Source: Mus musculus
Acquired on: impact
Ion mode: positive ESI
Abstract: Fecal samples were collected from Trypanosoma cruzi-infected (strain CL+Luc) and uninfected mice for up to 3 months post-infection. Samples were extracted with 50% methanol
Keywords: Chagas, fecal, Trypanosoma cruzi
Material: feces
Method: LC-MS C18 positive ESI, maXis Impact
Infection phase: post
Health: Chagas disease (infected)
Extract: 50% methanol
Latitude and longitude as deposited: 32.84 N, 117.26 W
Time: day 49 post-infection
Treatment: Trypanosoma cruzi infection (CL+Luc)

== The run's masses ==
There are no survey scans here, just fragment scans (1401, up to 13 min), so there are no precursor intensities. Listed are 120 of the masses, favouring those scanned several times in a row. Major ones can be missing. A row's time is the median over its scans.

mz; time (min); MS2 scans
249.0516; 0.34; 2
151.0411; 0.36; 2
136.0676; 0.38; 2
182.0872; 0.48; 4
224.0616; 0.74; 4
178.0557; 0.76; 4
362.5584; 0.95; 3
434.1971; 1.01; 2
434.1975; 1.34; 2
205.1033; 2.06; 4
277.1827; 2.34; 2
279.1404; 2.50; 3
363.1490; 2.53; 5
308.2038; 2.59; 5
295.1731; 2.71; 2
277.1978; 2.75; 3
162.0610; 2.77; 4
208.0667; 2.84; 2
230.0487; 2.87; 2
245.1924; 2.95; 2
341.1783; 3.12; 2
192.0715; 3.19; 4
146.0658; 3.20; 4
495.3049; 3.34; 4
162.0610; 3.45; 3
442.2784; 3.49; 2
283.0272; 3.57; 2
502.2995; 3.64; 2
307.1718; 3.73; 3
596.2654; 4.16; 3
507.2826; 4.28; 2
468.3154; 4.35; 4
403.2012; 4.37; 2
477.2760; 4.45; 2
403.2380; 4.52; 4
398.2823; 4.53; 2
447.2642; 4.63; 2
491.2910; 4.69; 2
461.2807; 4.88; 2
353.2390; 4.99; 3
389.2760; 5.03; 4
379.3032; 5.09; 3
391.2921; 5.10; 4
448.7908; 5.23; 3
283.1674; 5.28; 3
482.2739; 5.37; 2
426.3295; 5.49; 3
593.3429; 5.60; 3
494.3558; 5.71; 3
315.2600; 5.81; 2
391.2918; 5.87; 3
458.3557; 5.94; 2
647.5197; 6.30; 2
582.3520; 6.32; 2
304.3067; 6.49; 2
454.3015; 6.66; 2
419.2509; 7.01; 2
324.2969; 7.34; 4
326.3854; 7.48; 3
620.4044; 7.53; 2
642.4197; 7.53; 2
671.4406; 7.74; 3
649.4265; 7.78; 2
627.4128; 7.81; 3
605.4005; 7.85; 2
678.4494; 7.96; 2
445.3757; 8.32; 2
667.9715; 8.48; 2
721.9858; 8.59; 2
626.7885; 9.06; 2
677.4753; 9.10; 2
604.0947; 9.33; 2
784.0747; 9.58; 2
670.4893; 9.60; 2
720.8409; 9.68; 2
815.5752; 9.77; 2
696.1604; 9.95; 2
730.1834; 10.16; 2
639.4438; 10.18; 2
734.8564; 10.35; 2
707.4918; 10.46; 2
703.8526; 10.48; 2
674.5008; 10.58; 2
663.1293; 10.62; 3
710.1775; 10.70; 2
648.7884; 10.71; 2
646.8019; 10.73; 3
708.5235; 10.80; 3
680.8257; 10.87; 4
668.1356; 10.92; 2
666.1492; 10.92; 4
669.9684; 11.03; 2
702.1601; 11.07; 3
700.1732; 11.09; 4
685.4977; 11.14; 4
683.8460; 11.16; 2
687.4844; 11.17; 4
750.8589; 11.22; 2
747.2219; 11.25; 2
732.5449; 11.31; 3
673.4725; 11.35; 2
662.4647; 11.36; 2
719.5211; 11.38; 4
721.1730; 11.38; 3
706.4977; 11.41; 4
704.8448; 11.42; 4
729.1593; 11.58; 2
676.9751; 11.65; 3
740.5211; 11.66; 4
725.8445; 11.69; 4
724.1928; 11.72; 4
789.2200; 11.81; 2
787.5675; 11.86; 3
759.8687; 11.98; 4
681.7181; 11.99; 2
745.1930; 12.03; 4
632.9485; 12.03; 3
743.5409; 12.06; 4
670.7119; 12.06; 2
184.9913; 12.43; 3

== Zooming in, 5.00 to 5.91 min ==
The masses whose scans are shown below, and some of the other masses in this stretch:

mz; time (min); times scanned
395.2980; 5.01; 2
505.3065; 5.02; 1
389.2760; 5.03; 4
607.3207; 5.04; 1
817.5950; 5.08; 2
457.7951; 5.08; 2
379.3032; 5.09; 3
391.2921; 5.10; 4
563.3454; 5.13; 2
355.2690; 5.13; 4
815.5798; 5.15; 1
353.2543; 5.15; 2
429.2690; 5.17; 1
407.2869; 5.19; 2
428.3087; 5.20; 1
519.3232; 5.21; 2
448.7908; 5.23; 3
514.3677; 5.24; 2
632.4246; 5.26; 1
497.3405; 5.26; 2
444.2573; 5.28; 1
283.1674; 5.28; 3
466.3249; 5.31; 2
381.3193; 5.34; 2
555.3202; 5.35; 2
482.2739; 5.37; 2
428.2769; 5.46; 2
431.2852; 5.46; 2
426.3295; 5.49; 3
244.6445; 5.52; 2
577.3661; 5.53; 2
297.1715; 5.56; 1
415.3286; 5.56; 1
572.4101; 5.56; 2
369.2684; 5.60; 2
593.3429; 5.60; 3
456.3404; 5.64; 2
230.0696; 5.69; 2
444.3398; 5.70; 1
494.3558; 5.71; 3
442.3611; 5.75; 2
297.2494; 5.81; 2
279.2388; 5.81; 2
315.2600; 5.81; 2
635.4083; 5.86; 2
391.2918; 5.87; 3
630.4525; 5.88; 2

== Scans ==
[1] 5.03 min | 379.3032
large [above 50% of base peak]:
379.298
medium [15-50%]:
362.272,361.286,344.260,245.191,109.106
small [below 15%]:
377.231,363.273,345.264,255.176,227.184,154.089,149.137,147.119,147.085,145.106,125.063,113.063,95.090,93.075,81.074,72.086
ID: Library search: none. No formula scored well.

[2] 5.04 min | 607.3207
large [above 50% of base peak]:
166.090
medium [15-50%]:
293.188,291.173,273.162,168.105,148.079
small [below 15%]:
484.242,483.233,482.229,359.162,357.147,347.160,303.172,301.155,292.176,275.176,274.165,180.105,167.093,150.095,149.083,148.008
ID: Tentative composition C33H43N4O7+. Some main peaks are unassigned, so the spectrum may be mixed.

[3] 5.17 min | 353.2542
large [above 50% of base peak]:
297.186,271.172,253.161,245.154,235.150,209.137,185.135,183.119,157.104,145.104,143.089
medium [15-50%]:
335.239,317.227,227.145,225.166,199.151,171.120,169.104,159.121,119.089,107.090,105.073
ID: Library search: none. Candidate ion formulas, none certain: C21H37O2S+ 0.09.

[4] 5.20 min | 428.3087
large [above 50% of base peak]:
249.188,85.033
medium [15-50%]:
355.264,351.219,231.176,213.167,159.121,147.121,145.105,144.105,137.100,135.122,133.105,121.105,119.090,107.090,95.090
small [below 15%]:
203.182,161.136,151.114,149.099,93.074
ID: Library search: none. No formula scored well.

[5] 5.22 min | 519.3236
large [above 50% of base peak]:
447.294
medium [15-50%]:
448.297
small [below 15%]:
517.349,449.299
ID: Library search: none. Candidate ion formulas, none certain: C32H43N2O4+ 0.12.

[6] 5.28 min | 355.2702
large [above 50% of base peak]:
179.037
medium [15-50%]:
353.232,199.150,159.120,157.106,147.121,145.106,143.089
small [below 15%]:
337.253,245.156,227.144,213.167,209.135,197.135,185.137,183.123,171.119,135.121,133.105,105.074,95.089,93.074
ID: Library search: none. No formula scored well.

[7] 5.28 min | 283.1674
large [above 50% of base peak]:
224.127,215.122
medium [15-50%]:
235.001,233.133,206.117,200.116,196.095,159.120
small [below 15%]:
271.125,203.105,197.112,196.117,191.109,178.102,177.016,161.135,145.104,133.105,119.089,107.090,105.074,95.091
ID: Tentative composition C14H23N2O4+. This ion alone may not settle the call. Some main peaks are unassigned, so the spectrum may be mixed.

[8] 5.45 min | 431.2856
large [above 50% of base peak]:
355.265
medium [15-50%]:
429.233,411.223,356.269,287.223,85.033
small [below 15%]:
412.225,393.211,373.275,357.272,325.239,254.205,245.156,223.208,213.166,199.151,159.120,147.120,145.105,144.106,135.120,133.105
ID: Tentative composition C27H35N4O+. This spectrum alone may not be enough to confirm it.

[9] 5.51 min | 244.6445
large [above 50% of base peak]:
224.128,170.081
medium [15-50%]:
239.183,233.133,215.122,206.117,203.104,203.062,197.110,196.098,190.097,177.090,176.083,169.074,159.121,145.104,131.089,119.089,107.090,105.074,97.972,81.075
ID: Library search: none. No formula scored well.

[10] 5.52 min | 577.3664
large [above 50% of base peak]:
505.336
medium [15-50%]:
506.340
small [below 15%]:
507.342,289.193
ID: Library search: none. Candidate ion formulas, none certain: C33H54O6P+ 0.17.

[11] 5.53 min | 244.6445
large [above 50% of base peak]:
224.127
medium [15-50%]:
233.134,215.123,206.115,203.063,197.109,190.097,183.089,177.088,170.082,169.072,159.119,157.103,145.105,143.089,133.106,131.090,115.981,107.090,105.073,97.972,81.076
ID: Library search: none. No formula scored well.

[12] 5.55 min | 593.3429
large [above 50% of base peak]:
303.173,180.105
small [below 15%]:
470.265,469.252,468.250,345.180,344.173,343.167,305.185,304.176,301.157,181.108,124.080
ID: Ion formula C33H45N4O6+; adduct and structure open.

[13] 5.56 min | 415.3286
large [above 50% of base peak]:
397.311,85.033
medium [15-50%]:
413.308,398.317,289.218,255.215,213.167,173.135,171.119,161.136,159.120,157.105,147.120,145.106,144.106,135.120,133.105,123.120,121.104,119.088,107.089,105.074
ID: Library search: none. No formula scored well.

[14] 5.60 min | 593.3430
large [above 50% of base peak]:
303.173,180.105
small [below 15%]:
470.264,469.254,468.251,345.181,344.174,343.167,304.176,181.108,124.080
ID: Ion formula C33H45N4O6+; adduct and structure open.

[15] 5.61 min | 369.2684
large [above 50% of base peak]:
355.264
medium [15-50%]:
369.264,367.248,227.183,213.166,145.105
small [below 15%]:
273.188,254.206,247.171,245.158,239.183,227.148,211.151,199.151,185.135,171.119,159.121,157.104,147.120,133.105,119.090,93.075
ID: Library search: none. No formula scored well.

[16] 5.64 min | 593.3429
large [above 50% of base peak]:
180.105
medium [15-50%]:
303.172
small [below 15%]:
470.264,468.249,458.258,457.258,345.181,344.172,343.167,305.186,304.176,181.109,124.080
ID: Ion formula C33H45N4O6+; adduct and structure open.

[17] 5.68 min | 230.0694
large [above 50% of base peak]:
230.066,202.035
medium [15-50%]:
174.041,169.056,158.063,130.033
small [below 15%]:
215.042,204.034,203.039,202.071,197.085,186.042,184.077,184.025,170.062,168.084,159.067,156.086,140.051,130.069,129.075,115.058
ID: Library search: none. Candidate ion formulas, none certain: C10H16NOS2+ 0.23.

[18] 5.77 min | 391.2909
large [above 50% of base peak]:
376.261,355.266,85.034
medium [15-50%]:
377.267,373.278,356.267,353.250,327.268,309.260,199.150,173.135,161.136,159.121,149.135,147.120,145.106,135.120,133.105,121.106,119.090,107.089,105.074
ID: Ion C24H39O4+, likely [M+H]+ of C24H38O4; structure open. Some main peaks are unassigned, so the spectrum may be mixed.

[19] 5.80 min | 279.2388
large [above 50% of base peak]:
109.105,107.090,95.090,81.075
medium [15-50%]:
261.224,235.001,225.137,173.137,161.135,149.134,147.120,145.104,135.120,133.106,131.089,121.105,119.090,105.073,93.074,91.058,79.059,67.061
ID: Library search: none. No formula scored well.

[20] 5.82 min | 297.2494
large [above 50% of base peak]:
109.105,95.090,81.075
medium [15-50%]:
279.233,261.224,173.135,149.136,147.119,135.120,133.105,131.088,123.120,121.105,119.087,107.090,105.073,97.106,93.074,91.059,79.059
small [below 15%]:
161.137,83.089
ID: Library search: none. No formula scored well.

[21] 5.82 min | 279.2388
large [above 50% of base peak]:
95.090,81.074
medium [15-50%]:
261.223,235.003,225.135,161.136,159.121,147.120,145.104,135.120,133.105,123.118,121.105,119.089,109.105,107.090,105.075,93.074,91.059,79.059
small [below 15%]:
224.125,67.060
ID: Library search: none. No formula scored well.

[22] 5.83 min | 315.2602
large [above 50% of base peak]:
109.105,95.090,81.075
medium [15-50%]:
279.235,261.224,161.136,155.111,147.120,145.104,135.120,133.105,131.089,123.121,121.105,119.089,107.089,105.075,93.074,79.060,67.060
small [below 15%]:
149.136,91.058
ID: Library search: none. No formula scored well.

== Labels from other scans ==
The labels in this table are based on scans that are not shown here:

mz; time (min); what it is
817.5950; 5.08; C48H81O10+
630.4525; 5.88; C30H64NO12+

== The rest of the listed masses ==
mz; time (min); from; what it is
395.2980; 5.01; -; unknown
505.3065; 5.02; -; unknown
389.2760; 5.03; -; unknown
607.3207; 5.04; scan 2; tentatively C33H43N4O7+ (the spectrum may be mixed)
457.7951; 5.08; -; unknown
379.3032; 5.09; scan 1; unknown
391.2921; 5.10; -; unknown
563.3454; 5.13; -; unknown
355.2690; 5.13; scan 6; unknown
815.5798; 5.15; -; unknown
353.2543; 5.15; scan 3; unknown
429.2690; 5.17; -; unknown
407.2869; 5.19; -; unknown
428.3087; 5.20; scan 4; unknown
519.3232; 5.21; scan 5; unknown
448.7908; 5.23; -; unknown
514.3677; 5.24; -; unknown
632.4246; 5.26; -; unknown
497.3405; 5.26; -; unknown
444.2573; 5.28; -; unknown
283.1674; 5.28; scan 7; tentatively C14H23N2O4+ (the spectrum may be mixed)
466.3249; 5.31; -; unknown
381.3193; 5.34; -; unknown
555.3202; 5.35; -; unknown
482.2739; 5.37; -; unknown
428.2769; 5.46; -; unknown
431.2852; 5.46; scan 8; tentatively C27H35N4O+
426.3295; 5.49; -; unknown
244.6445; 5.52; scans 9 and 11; unknown
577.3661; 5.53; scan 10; unknown
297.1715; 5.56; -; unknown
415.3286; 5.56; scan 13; unknown
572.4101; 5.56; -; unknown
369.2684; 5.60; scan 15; unknown
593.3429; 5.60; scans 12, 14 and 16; probably C33H45N4O6+
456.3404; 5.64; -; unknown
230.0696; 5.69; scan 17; unknown
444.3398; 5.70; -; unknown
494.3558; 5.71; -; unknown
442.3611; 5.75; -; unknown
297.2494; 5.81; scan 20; unknown
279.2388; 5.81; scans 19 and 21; unknown
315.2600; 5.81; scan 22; unknown
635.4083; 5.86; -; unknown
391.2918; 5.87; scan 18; probably C24H38O4 [M+H]+ (the spectrum may be mixed)